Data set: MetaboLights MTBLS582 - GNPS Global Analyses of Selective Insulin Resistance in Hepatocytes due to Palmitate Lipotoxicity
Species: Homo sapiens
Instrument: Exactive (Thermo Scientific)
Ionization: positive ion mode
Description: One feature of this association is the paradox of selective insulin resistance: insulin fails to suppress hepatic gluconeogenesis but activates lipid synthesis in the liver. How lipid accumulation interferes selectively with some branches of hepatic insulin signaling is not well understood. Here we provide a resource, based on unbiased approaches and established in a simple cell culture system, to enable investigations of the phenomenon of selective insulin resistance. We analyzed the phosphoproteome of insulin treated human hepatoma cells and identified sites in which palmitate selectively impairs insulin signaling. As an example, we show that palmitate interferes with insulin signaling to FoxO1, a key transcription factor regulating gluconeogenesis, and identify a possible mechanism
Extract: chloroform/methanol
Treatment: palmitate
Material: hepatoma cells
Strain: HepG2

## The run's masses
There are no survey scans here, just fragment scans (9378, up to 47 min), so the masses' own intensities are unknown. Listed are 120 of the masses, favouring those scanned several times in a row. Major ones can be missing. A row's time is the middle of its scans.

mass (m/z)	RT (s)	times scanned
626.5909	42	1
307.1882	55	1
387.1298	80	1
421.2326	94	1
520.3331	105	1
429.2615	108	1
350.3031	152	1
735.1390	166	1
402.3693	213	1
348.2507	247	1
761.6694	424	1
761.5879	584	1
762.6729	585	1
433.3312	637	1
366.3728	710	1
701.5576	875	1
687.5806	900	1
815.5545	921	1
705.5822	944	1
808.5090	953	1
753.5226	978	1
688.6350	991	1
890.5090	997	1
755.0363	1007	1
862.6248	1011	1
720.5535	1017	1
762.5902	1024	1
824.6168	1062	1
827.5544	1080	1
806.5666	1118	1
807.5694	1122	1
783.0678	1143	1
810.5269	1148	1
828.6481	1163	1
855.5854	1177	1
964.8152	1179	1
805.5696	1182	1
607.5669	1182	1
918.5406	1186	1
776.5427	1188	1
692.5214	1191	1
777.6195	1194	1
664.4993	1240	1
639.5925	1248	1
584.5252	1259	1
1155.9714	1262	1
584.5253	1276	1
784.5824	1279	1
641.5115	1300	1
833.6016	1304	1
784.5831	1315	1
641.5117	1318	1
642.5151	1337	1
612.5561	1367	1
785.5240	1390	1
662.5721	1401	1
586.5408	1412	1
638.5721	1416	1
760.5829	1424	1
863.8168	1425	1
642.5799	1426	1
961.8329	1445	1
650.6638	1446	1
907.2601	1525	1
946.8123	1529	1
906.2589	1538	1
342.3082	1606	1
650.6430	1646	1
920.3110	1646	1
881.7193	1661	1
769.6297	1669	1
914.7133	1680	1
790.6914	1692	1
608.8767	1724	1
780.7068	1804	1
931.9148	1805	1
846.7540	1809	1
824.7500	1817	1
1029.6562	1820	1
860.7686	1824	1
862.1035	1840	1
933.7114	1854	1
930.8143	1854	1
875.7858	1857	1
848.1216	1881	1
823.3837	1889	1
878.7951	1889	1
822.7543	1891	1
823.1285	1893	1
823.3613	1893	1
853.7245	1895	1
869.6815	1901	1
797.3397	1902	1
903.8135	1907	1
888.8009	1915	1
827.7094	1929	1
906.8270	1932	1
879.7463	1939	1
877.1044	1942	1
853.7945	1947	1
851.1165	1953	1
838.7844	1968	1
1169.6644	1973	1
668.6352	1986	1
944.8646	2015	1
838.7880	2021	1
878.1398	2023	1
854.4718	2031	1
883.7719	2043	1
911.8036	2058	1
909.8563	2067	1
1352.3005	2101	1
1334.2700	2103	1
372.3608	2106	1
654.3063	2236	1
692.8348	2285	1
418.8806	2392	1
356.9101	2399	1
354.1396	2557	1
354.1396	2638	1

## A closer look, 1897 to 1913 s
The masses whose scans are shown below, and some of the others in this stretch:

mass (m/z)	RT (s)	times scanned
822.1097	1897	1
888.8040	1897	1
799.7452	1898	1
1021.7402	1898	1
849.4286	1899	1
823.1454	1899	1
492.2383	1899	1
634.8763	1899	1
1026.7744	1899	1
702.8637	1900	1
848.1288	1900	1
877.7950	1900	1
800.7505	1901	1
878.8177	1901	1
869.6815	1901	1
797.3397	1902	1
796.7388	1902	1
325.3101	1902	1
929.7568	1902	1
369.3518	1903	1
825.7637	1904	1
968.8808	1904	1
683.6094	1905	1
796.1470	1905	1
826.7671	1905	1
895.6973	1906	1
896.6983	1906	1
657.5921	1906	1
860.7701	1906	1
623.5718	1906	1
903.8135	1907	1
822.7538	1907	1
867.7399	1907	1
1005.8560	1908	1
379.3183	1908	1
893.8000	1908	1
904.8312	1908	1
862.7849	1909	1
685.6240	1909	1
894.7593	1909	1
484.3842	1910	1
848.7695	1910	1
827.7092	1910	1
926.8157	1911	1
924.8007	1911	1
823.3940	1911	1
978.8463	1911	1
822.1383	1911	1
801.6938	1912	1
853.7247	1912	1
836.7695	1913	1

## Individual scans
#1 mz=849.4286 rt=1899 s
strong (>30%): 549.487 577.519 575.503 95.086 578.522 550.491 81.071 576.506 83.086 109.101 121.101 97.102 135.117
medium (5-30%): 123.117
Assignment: By mass alone: 135.117 C10H15+, 123.117 C9H15+, 121.101 C9H13+, 109.101 C8H13+, 97.102 C7H13+, 95.086 C7H11+, 83.086 C6H11+, 81.071 C6H9+. No confident formula. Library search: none.

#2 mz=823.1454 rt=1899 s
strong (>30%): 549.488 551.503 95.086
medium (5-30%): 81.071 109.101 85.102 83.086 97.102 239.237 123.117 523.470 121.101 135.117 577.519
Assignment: By mass alone: 135.117 C10H15+, 123.117 C9H15+, 121.101 C9H13+, 109.101 C8H13+, 97.102 C7H13+, 95.086 C7H11+, 85.102 C6H13+, 83.086 C6H11+, 81.071 C6H9+. No confident formula. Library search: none.

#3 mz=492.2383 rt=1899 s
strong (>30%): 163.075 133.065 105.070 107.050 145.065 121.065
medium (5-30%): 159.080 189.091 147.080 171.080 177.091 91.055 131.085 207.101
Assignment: Ion C29H34NO6+, likely [M+NH4]+ of C29H30O6; structure open. (p = 0.99). Likely class: Benzene and substituted derivatives.
Ranked candidates for C29H30O6 [M+NH4]+: c1ccc(OCC2CO2)c(Cc2cccc(Cc3ccccc3OCC3CO3)c2OCC2CO2)c1 0.09 | CC(c1ccc(OCC2CO2)cc1)(c1ccc(OCC2CO2)cc1)c1ccc(OCC2CO2)cc1 0.06 | c1cc(OCC2CO2)ccc1Cc1ccc(Cc2ccc(OCC3CO3)cc2)c(OCC2CO2)c1 0.04 | something else 0.81
Fragment ions: 91.055: C7H7+ | 105.070: C8H9+ | 107.050: C7H7O+ | 121.065: C8H9O+ | 131.085: C10H11+ | 133.065: C9H9O+ | 145.065: C10H9O+ | 147.080: C10H11O+ | 159.080: C11H11O+ | 163.075: C10H11O2+ | 177.091: C11H13O2+ | 189.091: C12H13O2+ | 207.101: C12H15O3+

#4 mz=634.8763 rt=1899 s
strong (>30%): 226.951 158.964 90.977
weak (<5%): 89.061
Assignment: Likely salt cluster ion. (p = 0.80)

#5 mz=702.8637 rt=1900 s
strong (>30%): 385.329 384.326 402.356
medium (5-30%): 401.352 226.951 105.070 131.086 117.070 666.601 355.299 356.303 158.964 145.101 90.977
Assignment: By mass alone: 131.086 C10H11+, 117.070 C9H9+, 105.070 C8H9+. No confident formula. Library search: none.

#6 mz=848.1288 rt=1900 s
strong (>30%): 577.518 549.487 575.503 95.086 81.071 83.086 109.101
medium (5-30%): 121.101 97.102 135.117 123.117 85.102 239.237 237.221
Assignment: By mass alone: 123.117 C9H15+, 121.101 C9H13+, 109.101 C8H13+, 97.102 C7H13+, 95.086 C7H11+, 85.102 C6H13+, 83.086 C6H11+, 81.071 C6H9+. No confident formula. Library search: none.

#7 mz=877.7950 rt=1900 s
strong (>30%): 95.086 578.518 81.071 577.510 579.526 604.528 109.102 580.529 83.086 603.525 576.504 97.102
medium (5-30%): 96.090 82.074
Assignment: Ion formula C54H105N2O6+; adduct and structure open. This ion alone may not settle the call. (p = 0.90).
Fragment ions: 81.071: C6H9+ | 83.086: C6H11+ | 95.086: C7H11+ | 97.102: C7H13+ | 109.102: C8H13+ | 577.510: C36H67NO4+• | 578.518: C36H68NO4+ | 603.525: C38H69NO4+•

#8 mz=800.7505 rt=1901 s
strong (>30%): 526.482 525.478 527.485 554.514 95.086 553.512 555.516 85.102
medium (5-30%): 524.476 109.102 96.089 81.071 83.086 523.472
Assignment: By mass alone: 109.102 C8H13+, 95.086 C7H11+, 85.102 C6H13+, 83.086 C6H11+, 81.071 C6H9+. No confident formula. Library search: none.

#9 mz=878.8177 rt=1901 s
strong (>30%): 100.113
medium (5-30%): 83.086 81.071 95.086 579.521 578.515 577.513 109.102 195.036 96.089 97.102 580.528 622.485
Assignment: By mass alone: 109.102 C8H13+, 100.113 C6H14N+, 97.102 C7H13+, 95.086 C7H11+, 83.086 C6H11+, 81.071 C6H9+. No confident formula. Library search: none.

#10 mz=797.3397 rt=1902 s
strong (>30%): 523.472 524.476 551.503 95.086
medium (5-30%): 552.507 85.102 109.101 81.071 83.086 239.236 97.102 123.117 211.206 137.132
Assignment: By mass alone: 137.132 C10H17+, 123.117 C9H15+, 109.101 C8H13+, 97.102 C7H13+, 95.086 C7H11+, 85.102 C6H13+, 83.086 C6H11+, 81.071 C6H9+. No confident formula. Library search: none.

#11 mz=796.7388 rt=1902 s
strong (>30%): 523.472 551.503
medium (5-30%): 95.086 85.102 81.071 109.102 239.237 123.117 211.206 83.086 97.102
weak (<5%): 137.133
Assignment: triacylglycerol; TG 46:0; C49H94O6; [M+NH4]+.
Fragment ions: 81.071: C6H9+ | 83.086: C6H11+ | 85.102: C6H13+ | 95.086: C7H11+ | 97.102: C7H13+ | 109.102: C8H13+ | 123.117: C9H15+ | 137.133: C10H17+ | 211.206: C14H27O+

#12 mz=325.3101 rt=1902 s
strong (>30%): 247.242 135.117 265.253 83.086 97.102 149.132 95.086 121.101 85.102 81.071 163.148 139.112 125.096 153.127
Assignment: By mass alone: 125.096 C8H13O+, 121.101 C9H13+, 97.102 C7H13+, 95.086 C7H11+, 85.102 C6H13+, 83.086 C6H11+, 81.071 C6H9+. No confident formula. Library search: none.

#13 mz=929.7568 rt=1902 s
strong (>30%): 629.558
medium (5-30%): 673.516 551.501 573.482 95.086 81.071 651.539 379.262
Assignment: Ion formula C59H102NaO6+; adduct and structure open. This ion alone may not settle the call.

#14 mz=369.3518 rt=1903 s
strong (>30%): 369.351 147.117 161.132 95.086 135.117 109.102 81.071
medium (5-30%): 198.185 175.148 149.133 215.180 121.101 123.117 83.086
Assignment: [M+H-2H2O]+ of C27H48O2; a weak lead is 5-beta-cholestan-3-beta,6-beta-diol, CC(C)CCCC(C)C1CCC2C3CC(O)C4CC(O)CCC4(C)C3CCC12C or something close to it. (p = 0.68).
Fragment ions: 81.071: C6H9+ | 83.086: C6H11+ | 95.086: C7H11+ | 109.102: C8H13+ | 121.101: C9H13+ | 123.117: C9H15+ | 135.117: C10H15+ | 147.117: C11H15+ | 149.133: C11H17+ | 161.132: C12H17+ | 175.148: C13H19+ | 215.180: C16H23+ | 369.351: C27H45+ (precursor)

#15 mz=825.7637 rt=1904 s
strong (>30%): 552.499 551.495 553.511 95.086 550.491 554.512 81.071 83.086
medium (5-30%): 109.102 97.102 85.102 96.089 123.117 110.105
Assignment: By mass alone: 123.117 C9H15+, 109.102 C8H13+, 97.102 C7H13+, 95.086 C7H11+, 85.102 C6H13+, 83.086 C6H11+, 81.071 C6H9+. No confident formula. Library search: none.

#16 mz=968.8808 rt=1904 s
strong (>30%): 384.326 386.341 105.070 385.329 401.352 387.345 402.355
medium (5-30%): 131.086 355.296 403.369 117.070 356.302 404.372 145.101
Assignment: By mass alone: 145.101 C11H13+, 131.086 C10H11+, 117.070 C9H9+, 105.070 C8H9+. No confident formula. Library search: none.

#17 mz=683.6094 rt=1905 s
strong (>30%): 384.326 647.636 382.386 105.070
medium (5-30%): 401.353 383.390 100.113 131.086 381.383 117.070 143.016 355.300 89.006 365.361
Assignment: Precursor loses HCl to 647.636. By mass alone: 131.086 C10H11+, 117.070 C9H9+, 105.070 C8H9+, 100.113 C6H14N+. No confident formula. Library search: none.

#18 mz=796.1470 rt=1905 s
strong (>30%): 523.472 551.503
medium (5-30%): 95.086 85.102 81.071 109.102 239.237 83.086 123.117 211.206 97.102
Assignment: By mass alone: 123.117 C9H15+, 109.102 C8H13+, 97.102 C7H13+, 95.086 C7H11+, 85.102 C6H13+, 83.086 C6H11+, 81.071 C6H9+. No confident formula. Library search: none.

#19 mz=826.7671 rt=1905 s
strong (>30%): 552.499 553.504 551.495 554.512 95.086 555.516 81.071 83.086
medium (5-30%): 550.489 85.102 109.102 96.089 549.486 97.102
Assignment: By mass alone: 109.102 C8H13+, 97.102 C7H13+, 95.086 C7H11+, 85.102 C6H13+, 83.086 C6H11+, 81.071 C6H9+. No confident formula. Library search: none.

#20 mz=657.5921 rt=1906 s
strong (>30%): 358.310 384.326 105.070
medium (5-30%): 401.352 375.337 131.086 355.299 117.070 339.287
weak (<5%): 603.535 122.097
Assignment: Tentative composition C42H77N2O3+.

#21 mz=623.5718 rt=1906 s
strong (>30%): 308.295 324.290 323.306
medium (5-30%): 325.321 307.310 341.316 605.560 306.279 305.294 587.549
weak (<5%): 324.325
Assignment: Ion C38H75N2O4+, likely [M+H]+ of C38H74N2O4; structure open.

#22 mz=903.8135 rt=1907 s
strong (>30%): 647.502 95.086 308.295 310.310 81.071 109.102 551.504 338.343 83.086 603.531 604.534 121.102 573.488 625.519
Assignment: Tentative composition C56H107N2O6+. This ion alone may not settle the call. (p = 0.84).
Fragment ions: 81.071: C6H9+ | 83.086: C6H11+ | 95.086: C7H11+ | 109.102: C8H13+ | 121.102: C9H13+ | 308.295: C20H38NO+ | 338.343: C22H44NO+ | 551.504: C35H67O4+ | 573.488: C32H65N2O6+ | 604.534: C38H70NO4+ | 625.519: C36H69N2O6+

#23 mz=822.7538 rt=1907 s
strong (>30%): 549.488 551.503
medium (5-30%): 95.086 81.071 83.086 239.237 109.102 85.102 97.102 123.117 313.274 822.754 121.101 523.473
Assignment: Level 3: TG 48:1 | C51H96O6 | [M+NH4]+.
Fragment ions: 81.071: C6H9+ | 83.086: C6H11+ | 85.102: C6H13+ | 95.086: C7H11+ | 97.102: C7H13+ | 109.102: C8H13+ | 121.101: C9H13+ | 123.117: C9H15+ | 239.237: C16H31O+ | 313.274: C19H37O3+ | 523.473: C33H63O4+ | 822.754: C51H100NO6+ (precursor)

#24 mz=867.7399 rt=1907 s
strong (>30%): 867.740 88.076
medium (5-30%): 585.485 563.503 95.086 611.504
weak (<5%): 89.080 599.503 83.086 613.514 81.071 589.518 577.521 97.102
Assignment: Ion formula C54H100NaO6+; adduct and structure open. This ion alone may not settle the call.

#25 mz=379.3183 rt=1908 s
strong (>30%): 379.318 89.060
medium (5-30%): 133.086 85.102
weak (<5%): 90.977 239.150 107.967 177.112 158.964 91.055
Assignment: Tentative composition C22H44NaO3+. (p = 0.59).
Fragment ions: 85.102: C6H13+ | 91.055: C7H7+ | 379.318: C22H44NaO3+ (precursor)

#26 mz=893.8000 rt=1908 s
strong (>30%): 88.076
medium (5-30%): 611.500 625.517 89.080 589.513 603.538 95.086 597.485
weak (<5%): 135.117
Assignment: By mass alone: 95.086 C7H11+, 88.076 C4H10NO+. No confident formula. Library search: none.

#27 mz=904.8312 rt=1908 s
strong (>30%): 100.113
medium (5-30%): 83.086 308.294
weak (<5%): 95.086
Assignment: Ion formula C57H110NO6+; adduct and structure open. This scan alone may not settle the call. (p = 0.91).
Fragment ions: 83.086: C6H11+ | 95.086: C7H11+

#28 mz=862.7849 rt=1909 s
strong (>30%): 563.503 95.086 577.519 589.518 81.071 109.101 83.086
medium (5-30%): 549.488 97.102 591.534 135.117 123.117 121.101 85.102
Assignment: Level 3: TG 51:2 | C54H100O6 | [M+NH4]+.
Fragment ions: 81.071: C6H9+ | 83.086: C6H11+ | 85.102: C6H13+ | 95.086: C7H11+ | 97.102: C7H13+ | 109.101: C8H13+ | 121.101: C9H13+ | 123.117: C9H15+ | 135.117: C10H15+

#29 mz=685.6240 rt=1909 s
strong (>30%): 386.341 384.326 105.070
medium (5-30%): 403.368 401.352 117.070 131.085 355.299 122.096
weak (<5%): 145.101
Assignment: Tentative composition C44H81N2O3+.

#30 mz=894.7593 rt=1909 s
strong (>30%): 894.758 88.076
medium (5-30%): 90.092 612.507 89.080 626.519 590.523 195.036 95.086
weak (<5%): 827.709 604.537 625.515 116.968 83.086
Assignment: Tentative composition C56H102NaO6+. What was isolated is the M+1 isotope of that ion.

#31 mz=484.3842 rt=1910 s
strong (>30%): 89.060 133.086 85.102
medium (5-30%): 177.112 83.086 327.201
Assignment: [M+NH4]+ of C24H50O8; a weak lead is CCCCCCCCCCOCCOCCOCCOCCOCCOCCOCCO or something close to it. (p = 0.53). Likely class: Organooxygen compounds.
Fragment ions: 83.086: C6H11+ | 85.102: C6H13+ | 89.060: C4H9O2+ | 133.086: C6H13O3+ | 177.112: C8H17O4+

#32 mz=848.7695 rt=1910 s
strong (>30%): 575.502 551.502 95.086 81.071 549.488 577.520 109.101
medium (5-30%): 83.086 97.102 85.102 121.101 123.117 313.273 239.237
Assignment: Lipid: TG 50:2 (C53H98O6, [M+NH4]+).
Fragment ions: 81.071: C6H9+ | 83.086: C6H11+ | 85.102: C6H13+ | 95.086: C7H11+ | 97.102: C7H13+ | 109.101: C8H13+ | 121.101: C9H13+ | 123.117: C9H15+ | 239.237: C16H31O+ | 549.488: C35H65O4+ | 577.520: C37H69O4+

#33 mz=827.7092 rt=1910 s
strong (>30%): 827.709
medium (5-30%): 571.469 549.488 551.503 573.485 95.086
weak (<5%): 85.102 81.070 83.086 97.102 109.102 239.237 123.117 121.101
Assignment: Comes out with scan 23, and together they fit one molecule, C51H96O6, as [M+NH4]+ there and [M+Na]+ here. The ion is then C51H96NaO6+.
Fragment ions: 81.070: C6H9+ | 83.086: C6H11+ | 85.102: C6H13+ | 95.086: C7H11+ | 97.102: C7H13+ | 109.102: C8H13+ | 121.101: C9H13+ | 123.117: C9H15+ | 551.503: C33H68NaO4+ | 827.709: C51H96NaO6+ (precursor)

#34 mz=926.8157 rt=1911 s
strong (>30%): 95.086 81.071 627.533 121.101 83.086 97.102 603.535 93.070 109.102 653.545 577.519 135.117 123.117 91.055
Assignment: triacylglycerol; TG 56:5; C59H104O6; [M+NH4]+.
Fragment ions: 81.071: C6H9+ | 83.086: C6H11+ | 91.055: C7H7+ | 93.070: C7H9+ | 95.086: C7H11+ | 97.102: C7H13+ | 109.102: C8H13+ | 121.101: C9H13+ | 123.117: C9H15+ | 135.117: C10H15+ | 603.535: C39H71O4+

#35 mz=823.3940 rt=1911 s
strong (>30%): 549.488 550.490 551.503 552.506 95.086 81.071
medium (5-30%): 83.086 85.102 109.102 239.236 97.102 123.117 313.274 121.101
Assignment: By mass alone: 123.117 C9H15+, 121.101 C9H13+, 109.102 C8H13+, 97.102 C7H13+, 95.086 C7H11+, 85.102 C6H13+, 83.086 C6H11+, 81.071 C6H9+. No confident formula. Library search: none.

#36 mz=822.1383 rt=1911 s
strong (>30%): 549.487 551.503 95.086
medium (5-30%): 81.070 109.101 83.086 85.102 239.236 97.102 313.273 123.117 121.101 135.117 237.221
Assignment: By mass alone: 123.117 C9H15+, 121.101 C9H13+, 109.101 C8H13+, 97.102 C7H13+, 95.086 C7H11+, 85.102 C6H13+, 83.086 C6H11+, 81.070 C6H9+. No confident formula. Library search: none.

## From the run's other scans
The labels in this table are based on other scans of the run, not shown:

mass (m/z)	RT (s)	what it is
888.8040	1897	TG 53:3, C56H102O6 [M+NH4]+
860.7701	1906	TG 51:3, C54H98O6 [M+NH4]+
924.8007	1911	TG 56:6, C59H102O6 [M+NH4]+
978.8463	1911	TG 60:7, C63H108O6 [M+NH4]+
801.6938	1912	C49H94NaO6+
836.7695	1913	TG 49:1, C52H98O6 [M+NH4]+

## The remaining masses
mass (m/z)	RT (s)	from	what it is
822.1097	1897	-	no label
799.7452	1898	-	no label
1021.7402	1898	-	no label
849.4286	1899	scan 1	no label
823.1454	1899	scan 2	no label
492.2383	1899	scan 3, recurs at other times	probably C29H30O6 [M+NH4]+ (perhaps background, or a peak's tail)
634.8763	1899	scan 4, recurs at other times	probably a salt cluster ion (perhaps background, or a peak's tail)
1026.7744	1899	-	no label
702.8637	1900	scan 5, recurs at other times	no label (perhaps background, or a peak's tail)
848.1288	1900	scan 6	no label
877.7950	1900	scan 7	probably C54H105N2O6+
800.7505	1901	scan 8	no label
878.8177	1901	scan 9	no label
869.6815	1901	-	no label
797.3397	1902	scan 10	no label
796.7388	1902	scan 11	TG 46:0, C49H94O6 [M+NH4]+
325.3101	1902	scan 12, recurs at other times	no label (perhaps background, or a peak's tail)
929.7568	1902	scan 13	probably C59H102NaO6+
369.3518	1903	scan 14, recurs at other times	tentatively 5-beta-cholestan-3-beta,6-beta-diol or an isomer, C27H48O2 [M+H-2H2O]+ (perhaps background, or a peak's tail)
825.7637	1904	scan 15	no label
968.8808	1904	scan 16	no label
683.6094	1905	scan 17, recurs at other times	no label (perhaps background, or a peak's tail)
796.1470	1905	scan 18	no label
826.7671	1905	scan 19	no label
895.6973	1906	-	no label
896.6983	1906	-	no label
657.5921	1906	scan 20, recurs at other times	tentatively C42H77N2O3+ (perhaps background, or a peak's tail)
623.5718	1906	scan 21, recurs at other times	probably C38H74N2O4 [M+H]+ (perhaps background, or a peak's tail)
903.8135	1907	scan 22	tentatively C56H107N2O6+
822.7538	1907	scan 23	TG 48:1, C51H96O6 [M+NH4]+
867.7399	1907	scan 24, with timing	probably [M+Na]+ of the molecule that gives 862.7849 (TG 51:2)
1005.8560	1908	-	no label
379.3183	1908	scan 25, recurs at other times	tentatively C22H44NaO3+ (perhaps background, or a peak's tail)
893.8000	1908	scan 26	no label
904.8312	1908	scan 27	probably C57H110NO6+
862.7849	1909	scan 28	TG 51:2, C54H100O6 [M+NH4]+
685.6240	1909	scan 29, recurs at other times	tentatively C44H81N2O3+ (perhaps background, or a peak's tail)
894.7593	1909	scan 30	perhaps an isotope peak of C56H102NaO6+
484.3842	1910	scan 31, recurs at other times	tentatively CCCCCCCCCCOCCOCCOCCOCCOCCOCCOCCO or an isomer, C24H50O8 [M+NH4]+, usually a lab contaminant (perhaps background, or a peak's tail)
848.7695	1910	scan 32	TG 50:2, C53H98O6 [M+NH4]+
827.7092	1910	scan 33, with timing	probably [M+Na]+ of the molecule that gives 822.7538 (TG 48:1)
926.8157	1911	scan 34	TG 56:5, C59H104O6 [M+NH4]+
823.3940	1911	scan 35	no label
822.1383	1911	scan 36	no label
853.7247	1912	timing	probably [M+Na]+ of the molecule that gives 848.7695 (TG 50:2)

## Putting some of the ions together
- At 1907 s, 2 masses probably come from one molecule, TG 48:1 (C51H96O6): 822.7538 [M+NH4]+ and 827.7092 [M+Na]+.
- At 1909 s, 2 masses probably come from one molecule, TG 51:2 (C54H100O6): 862.7849 [M+NH4]+ and 867.7399 [M+Na]+.
- At 1910 s, 2 masses probably come from one molecule, TG 50:2 (C53H98O6): 848.7695 [M+NH4]+ and 853.7247 [M+Na]+.